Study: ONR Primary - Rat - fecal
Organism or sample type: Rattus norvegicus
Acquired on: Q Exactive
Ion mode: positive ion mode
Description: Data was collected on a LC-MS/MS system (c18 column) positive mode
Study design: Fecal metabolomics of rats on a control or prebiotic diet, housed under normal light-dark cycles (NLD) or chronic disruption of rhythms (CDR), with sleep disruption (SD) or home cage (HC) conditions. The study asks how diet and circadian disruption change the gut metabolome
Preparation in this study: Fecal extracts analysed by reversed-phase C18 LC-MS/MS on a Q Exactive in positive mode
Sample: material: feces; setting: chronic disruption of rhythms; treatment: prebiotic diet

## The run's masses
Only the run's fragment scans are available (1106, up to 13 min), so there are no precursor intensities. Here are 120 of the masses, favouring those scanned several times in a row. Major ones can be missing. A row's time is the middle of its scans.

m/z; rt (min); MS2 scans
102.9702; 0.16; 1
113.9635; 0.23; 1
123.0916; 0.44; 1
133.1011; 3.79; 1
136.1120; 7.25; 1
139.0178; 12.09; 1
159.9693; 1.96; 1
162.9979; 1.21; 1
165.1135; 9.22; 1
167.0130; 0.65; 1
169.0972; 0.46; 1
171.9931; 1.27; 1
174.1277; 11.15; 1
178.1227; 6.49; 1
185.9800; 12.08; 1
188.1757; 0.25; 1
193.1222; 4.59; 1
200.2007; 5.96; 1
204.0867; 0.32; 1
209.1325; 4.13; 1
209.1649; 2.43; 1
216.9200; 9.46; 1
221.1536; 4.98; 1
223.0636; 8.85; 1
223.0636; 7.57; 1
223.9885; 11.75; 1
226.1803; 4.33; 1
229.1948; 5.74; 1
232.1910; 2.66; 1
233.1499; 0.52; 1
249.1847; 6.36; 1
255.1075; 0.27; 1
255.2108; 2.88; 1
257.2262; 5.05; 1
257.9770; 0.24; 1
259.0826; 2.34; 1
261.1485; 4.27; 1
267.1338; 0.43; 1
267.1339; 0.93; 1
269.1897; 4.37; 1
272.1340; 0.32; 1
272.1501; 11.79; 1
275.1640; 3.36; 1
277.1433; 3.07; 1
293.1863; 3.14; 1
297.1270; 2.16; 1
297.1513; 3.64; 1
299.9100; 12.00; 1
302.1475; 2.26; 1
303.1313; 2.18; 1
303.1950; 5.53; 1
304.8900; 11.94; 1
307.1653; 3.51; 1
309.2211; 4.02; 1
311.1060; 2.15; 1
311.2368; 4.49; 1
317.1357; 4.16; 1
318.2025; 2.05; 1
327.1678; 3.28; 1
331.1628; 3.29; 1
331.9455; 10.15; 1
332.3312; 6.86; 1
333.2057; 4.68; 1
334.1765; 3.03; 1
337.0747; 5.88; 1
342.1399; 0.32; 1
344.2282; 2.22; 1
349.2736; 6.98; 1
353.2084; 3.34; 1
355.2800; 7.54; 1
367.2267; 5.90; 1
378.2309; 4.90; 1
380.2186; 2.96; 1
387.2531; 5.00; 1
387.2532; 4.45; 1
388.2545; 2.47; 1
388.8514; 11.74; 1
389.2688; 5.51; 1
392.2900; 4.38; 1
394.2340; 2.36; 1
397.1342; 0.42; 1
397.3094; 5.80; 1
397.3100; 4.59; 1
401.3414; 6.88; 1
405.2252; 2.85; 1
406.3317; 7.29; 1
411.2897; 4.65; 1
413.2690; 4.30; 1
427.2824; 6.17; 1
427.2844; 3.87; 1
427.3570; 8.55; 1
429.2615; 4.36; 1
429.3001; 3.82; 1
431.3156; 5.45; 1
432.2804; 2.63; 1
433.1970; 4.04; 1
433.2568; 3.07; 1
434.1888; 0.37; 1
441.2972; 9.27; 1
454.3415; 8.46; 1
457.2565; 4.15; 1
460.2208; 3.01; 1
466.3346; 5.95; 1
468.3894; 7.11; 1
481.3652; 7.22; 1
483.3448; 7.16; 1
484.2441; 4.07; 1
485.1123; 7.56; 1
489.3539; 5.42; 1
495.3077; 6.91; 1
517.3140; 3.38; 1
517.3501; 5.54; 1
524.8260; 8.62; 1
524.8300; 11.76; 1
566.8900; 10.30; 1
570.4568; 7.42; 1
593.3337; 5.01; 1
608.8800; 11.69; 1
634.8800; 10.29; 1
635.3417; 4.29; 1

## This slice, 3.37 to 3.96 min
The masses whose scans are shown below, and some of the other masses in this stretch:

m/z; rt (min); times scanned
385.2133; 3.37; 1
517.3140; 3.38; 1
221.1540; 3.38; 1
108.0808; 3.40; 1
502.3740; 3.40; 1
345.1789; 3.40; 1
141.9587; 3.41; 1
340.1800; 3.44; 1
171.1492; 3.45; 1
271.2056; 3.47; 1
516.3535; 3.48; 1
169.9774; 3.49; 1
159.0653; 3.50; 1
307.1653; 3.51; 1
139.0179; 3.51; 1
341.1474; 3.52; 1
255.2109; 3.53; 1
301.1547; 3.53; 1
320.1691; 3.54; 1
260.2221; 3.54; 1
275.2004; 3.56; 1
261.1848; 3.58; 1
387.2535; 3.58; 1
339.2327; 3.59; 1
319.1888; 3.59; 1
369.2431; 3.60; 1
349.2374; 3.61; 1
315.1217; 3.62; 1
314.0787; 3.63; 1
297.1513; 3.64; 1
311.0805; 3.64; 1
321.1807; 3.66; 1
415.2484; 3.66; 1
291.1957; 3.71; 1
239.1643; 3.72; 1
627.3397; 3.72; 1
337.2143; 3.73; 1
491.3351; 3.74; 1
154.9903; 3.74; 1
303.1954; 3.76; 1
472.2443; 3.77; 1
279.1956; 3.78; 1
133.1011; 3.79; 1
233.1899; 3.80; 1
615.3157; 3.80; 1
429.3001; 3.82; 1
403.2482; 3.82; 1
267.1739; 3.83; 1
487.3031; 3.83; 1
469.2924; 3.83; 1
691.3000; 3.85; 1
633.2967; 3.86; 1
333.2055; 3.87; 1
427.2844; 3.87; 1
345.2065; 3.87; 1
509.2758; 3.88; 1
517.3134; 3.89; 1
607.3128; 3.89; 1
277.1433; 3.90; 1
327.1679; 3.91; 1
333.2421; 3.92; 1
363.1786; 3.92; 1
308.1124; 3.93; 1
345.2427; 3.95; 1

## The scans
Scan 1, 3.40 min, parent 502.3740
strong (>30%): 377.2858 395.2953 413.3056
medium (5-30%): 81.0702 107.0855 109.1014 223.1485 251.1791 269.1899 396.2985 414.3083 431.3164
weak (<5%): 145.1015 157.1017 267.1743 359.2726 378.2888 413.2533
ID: Ion C27H52NO7+, likely [M+NH4]+ of C27H48O7; structure open. Some main peaks are unassigned, so the spectrum may be mixed.

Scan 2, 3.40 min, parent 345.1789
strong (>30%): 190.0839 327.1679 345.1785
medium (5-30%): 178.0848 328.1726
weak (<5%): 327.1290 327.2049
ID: Mass differences fit H2O to 327.1679. Formula candidates: C17H26N2NaO4+ 0.40.

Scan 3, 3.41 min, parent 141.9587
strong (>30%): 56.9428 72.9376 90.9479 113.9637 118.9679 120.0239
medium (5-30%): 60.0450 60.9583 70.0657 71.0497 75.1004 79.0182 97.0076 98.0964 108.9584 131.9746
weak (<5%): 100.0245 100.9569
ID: Reads as inorganic or metal-containing ion. (p = 0.80)

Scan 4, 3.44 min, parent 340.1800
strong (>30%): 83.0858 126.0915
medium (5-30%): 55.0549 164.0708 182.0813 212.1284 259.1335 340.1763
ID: Fragments with one fitting formula: 126.0915 C7H12NO+, 83.0858 C6H11+, 55.0549 C4H7+.

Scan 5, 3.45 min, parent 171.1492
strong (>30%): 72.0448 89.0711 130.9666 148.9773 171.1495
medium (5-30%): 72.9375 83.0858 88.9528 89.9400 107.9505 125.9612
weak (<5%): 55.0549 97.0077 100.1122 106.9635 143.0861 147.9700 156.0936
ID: Tentative composition C9H19N2O+. Some main peaks are unassigned, so the spectrum may be mixed.

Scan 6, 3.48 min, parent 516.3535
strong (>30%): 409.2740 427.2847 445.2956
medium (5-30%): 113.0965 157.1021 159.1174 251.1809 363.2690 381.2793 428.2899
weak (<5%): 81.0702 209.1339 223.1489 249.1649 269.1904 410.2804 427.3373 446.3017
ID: Ion C27H50NO8+, likely [M+NH4]+ of C27H46O8; structure open. (p = 0.88).
Fragment ions: 445.2956 C27H41O5+; 427.2847 C27H39O4+; 381.2793 C26H37O2+; 269.1904 C19H25O+; 251.1809 C19H23+; 223.1489 C17H19+; 159.1174 C12H15+; 157.1021 C12H13+; 113.0965 C7H13O+

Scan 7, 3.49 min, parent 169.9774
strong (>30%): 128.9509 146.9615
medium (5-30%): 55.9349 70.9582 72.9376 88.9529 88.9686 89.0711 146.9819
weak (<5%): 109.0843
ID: Reads as inorganic or metal-containing ion. (p = 0.80)

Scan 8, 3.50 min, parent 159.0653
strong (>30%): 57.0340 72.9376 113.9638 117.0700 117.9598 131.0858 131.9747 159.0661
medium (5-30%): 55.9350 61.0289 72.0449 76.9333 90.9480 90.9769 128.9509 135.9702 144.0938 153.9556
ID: Tentative composition C7H11O4+. A better scan would help confirm this.

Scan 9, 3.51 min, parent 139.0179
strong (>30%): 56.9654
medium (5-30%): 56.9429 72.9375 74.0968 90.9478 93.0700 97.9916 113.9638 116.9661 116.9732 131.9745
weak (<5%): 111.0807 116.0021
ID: Reads as inorganic or metal-containing ion. (p = 0.80)

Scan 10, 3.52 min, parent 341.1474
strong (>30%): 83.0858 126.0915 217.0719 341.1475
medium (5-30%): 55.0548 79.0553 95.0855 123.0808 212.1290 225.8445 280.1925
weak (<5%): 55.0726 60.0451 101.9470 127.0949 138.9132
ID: Tentative composition C17H22N2NaO4+. A better scan would help confirm this. (p = 0.77).
Fragment ions: 341.1475 precursor; 217.0719 C10H12NNaO3+•; 212.1290 C11H18NO3+ (C6H4NNaO lost); 126.0915 C7H12NO+; 123.0808 C8H11O+; 95.0855 C7H11+; 83.0858 C6H11+; 79.0553 C6H7+; 60.0451 C2H6NO+; 55.0548 C4H7+

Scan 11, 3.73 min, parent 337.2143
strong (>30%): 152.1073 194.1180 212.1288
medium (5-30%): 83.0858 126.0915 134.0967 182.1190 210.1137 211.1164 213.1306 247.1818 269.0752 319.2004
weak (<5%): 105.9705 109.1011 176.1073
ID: Ion formula C21H30NaO2+; adduct and structure open. Another ion of the same compound would help confirm this. Some main peaks are unassigned, so the spectrum may be mixed.

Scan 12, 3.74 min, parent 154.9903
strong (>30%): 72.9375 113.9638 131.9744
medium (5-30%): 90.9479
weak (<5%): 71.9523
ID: Reads as inorganic or metal-containing ion. (p = 0.80)

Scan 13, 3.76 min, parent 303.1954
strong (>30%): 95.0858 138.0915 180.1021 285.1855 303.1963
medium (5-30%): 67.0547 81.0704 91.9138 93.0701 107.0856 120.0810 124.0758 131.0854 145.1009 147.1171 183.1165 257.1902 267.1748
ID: Mass differences fit H2O to 285.1855, 2 H2O to 267.1748, CH2O2 to 257.1902. Fragments with one fitting formula: 147.1171 C11H15+, 145.1009 C11H13+, 138.0915 C8H12NO+, 131.0854 C10H11+, 124.0758 C7H10NO+, 107.0856 C8H11+, 95.0858 C7H11+, 93.0701 C7H9+, 81.0704 C6H9+, 67.0547 C5H7+.

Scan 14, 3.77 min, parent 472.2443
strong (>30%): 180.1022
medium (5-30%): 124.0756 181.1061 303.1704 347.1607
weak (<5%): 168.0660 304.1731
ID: Ion formula C25H34N3O6+; adduct and structure open. A better scan would help confirm this. (p = 0.92).
Fragment ions: 347.1607 C18H23N2O5+ (C7H11NO lost); 303.1704 C17H23N2O3+ (C8H11NO3 lost); 180.1022 C10H14NO2+; 168.0660 C8H10NO3+; 124.0756 C7H10NO+

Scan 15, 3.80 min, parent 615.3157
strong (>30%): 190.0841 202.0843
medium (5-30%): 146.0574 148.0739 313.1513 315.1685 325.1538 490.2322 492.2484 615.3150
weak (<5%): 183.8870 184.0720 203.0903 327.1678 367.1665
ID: Tentatively Urobilinogen, CCC1=C(C)C(Cc2[nH]c(Cc3[nH]c(CC4NC(=O)C(C)=C4CC)c(C)c3CCC(=O)O)c(CCC(=O)O)c2C)NC1=O (C33H44N4O6, [M+Na]+). (p = 0.68). Class: Tetrapyrroles and derivatives.
Fragment ions: 615.3150 precursor; 315.1685 C16H24N2NaO3+; 202.0843 C10H13NNaO2+; 190.0841 C9H13NNaO2+; 148.0739 C7H11NNaO+; 146.0574 C7H9NNaO+
Structure candidates for C33H44N4O6 [M+Na]+, most likely first: Urobilinogen, CCC1=C(C)C(Cc2[nH]c(Cc3[nH]c(CC4NC(=O)C(C)=C4CC)c(C)c3CCC(=O)O)c(CCC(=O)O)c2C)NC1=O 68%; CCC1=C(C)C(Cc2[nH]c(Cc3[nH]c(CC4NC(=O)C(CC)=C4C)c(C)c3CCC(=O)O)c(CCC(=O)O)c2C)NC1=O 8%; none of these 24%

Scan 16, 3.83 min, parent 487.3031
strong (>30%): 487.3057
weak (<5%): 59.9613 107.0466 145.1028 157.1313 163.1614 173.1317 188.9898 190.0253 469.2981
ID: Ion C27H44NaO6+, likely [M+Na]+ of C27H44O6; structure open.

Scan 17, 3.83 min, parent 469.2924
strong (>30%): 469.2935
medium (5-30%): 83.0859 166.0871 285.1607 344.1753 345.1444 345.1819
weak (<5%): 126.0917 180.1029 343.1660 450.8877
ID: Ion formula C27H42NaO5+; adduct and structure open. Another ion of the same compound would help confirm this.

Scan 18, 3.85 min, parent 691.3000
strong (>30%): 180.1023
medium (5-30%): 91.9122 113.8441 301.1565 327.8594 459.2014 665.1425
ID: Formula candidates: C39H44N2NaO8+ 0.10.

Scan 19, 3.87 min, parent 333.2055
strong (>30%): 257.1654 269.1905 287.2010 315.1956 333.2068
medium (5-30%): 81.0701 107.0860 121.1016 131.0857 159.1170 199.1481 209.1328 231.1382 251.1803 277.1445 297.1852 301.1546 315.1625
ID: Ion C20H29O4+, likely [M+H]+ of C20H28O4; structure open. (p = 0.82).
Fragment ions: 333.2068 precursor; 315.1956 C20H27O3+ (H2O lost); 297.1852 C20H25O2+ (2 H2O lost); 287.2010 C19H27O2+ (CH2O2 lost); 277.1445 C16H21O4+ (C4H8 lost); 269.1905 C19H25O+ (CH2O2 + H2O lost); 251.1803 C19H23+; 231.1382 C15H19O2+ (C5H10O2 lost); 199.1481 C15H19+ (C5H10O4 lost); 159.1170 C12H15+ (C8H14O4 lost); 131.0857 C10H11+; 121.1016 C9H13+; 107.0860 C8H11+; 81.0701 C6H9+

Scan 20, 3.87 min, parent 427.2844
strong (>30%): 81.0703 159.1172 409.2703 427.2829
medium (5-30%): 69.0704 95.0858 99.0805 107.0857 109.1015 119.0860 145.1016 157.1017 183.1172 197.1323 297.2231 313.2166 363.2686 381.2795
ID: Ion formula C27H39O4+; adduct and structure open. A better scan would help confirm this. (p = 0.98).
Fragment ions: 427.2829 precursor; 381.2795 C26H37O2+ (CH2O2 lost); 363.2686 C26H35O+ (CH2O2 + H2O lost); 313.2166 C21H29O2+ (C6H10O2 lost); 297.2231 C21H29O+ (C6H10O3 lost); 197.1323 C15H17+; 183.1172 C14H15+; 159.1172 C12H15+; 157.1017 C12H13+; 145.1016 C11H13+; 119.0860 C9H11+; 109.1015 C8H13+; 107.0857 C8H11+; 99.0805 C6H11O+; 95.0858 C7H11+; 81.0703 C6H9+; 69.0704 C5H9+

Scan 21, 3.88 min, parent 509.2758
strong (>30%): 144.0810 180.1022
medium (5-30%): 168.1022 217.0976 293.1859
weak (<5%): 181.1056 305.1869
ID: Fragments with one fitting formula: 144.0810 C10H10N+. Formula candidates: C28H37N4O5+ 0.21.

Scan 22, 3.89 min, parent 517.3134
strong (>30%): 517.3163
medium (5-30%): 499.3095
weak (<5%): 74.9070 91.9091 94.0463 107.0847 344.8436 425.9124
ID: Tentative composition C28H46NaO7+. A better scan would help confirm this.

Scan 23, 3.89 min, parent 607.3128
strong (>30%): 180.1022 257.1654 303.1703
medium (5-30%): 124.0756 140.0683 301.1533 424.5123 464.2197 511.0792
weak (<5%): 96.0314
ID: Ion C33H43N4O7+, likely [M+H]+ of C33H42N4O7; structure open. (p = 0.71).
Fragment ions: 464.2197 C26H30N3O5+ (C7H13NO2 lost); 303.1703 C17H23N2O3+; 257.1654 C16H21N2O+; 180.1022 C10H14NO2+; 124.0756 C7H10NO+

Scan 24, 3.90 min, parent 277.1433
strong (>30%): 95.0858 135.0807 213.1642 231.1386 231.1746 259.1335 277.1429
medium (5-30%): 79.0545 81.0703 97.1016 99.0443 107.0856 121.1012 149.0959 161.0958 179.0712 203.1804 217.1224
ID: Ion formula C16H21O4+; adduct and structure open. (p = 0.99).
Fragment ions: 277.1429 precursor; 259.1335 C16H19O3+ (H2O lost); 231.1386 C15H19O2+ (CH2O2 lost); 217.1224 C14H17O2+ (C2H4O2 lost); 179.0712 C10H11O3+ (C6H10O lost); 161.0958 C11H13O+ (C5H8O3 lost); 149.0959 C10H13O+ (C6H8O3 lost); 135.0807 C9H11O+ (C7H10O3 lost); 121.1012 C9H13+ (C7H8O4 lost); 107.0856 C8H11+ (C8H10O4 lost); 99.0443 C5H7O2+ (C11H14O2 lost); 97.1016 C7H13+ (C9H8O4 lost); 95.0858 C7H11+ (C9H10O4 lost); 81.0703 C6H9+ (C10H12O4 lost); 79.0545 C6H7+ (C10H14O4 lost)
Structure candidates, most likely first: CC(=CCC1=C(C)C(=O)C(C)=C(C)C1=O)CCC(=O)O as [M+H]+ 10%; Cc1c(C)c(O)c(C=CC2(C)CCC(=O)O2)c(C)c1O as [M+H]+ 5%; Tocopheronic acid, CC1=C(C)C(=O)C(CCC(C)(O)CCC(=O)O)=C(C)C1=O as [M+H-H2O]+ 4%; none of these 81%

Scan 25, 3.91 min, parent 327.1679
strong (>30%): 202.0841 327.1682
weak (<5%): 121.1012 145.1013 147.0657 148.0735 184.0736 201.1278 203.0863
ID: Tentative composition C17H24N2NaO3+. (p = 0.69).
Fragment ions: 327.1682 precursor; 202.0841 C10H13NNaO2+ (C7H11NO lost); 201.1278 C14H17O+ (C3H7N2NaO2 lost)

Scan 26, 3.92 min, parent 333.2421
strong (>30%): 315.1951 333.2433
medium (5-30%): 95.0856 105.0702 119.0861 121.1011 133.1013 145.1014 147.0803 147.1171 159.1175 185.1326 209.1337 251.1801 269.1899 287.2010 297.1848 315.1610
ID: Ion formula C21H33O3+; adduct and structure open. (p = 1.00).
Fragment ions: 333.2433 precursor; 287.2010 C19H27O2+ (C2H6O lost); 269.1899 C19H25O+; 251.1801 C19H23+; 185.1326 C14H17+ (C7H16O3 lost); 159.1175 C12H15+ (C9H18O3 lost); 147.1171 C11H15+ (C10H18O3 lost); 147.0803 C10H11O+ (C11H22O2 lost); 145.1014 C11H13+ (C10H20O3 lost); 133.1013 C10H13+; 121.1011 C9H13+; 119.0861 C9H11+; 105.0702 C8H9+; 95.0856 C7H11+
Structure candidates for C21H32O3 [M+H]+, most likely first: Alfaxalone, CC(=O)C1CCC2C3CCC4CC(O)CCC4(C)C3C(=O)CC12C 14%; 5beta-dihydrodeoxycorticosterone, CC12CCC(=O)CC1CCC1C2CCC2(C)C(C(=O)CO)CCC12 10%; CC(O)C1CCC2C3C(=O)C=C4CC(O)CCC4(C)C3CCC12C 7%; oxymetholone, CC12CC(=CO)C(=O)CC1CCC1C2CCC2(C)C1CCC2(C)O 5%; none of these 64%

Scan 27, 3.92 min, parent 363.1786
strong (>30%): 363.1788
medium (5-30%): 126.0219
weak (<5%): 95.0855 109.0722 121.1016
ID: Tentative composition C20H27O6+. A better scan would help confirm this.

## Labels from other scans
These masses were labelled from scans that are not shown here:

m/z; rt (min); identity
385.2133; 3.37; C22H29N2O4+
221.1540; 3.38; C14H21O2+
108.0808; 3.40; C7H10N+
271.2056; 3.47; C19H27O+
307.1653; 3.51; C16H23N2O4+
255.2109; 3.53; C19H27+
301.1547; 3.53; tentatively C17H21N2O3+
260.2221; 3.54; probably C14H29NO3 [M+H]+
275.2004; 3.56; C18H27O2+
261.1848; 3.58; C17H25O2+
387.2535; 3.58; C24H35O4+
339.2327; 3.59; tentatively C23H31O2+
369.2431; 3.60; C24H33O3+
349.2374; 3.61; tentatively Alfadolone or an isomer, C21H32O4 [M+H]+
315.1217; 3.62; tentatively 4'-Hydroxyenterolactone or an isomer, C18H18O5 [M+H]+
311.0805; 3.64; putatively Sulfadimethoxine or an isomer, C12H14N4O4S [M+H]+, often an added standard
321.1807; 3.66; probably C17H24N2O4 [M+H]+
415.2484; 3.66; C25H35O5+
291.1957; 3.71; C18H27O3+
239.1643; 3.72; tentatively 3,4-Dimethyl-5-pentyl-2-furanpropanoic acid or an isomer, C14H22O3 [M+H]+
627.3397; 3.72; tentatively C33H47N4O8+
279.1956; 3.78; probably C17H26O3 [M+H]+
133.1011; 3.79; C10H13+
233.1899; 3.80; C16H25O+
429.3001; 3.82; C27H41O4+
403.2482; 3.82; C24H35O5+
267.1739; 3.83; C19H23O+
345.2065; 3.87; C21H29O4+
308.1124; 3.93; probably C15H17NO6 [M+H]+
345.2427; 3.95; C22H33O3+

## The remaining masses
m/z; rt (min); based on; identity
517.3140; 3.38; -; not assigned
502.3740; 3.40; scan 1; probably C27H48O7 [M+NH4]+ (the spectrum may be mixed)
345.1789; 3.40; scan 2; not assigned
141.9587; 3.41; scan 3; probably an inorganic or metal-containing ion
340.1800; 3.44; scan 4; not assigned
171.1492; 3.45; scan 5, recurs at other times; tentatively C9H19N2O+ (the spectrum may be mixed) (perhaps background, or a peak's tail)
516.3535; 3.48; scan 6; probably C27H46O8 [M+NH4]+
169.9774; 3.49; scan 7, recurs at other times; probably an inorganic or metal-containing ion (perhaps background, or a peak's tail)
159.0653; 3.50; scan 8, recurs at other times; tentatively C7H11O4+ (perhaps background, or a peak's tail)
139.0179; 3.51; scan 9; probably an inorganic or metal-containing ion
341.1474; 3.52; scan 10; tentatively C17H22N2NaO4+
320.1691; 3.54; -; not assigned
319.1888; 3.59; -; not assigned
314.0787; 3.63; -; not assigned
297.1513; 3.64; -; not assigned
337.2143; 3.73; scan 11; probably C21H30NaO2+ (the spectrum may be mixed)
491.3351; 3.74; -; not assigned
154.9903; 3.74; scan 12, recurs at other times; probably an inorganic or metal-containing ion (perhaps background, or a peak's tail)
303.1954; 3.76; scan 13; not assigned
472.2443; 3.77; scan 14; probably C25H34N3O6+
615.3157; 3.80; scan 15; tentatively Urobilinogen, C33H44N4O6 [M+Na]+
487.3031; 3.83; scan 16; probably C27H44O6 [M+Na]+
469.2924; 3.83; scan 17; probably C27H42NaO5+
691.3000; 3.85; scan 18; not assigned
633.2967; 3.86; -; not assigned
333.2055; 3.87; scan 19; probably C20H28O4 [M+H]+
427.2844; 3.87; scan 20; probably C27H39O4+
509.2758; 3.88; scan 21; not assigned
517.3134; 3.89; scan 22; tentatively C28H46NaO7+
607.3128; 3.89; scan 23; probably C33H42N4O7 [M+H]+
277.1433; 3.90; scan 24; C16H21O4+
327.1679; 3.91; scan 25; tentatively C17H24N2NaO3+
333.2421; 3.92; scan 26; C21H33O3+
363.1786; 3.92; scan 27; tentatively C20H27O6+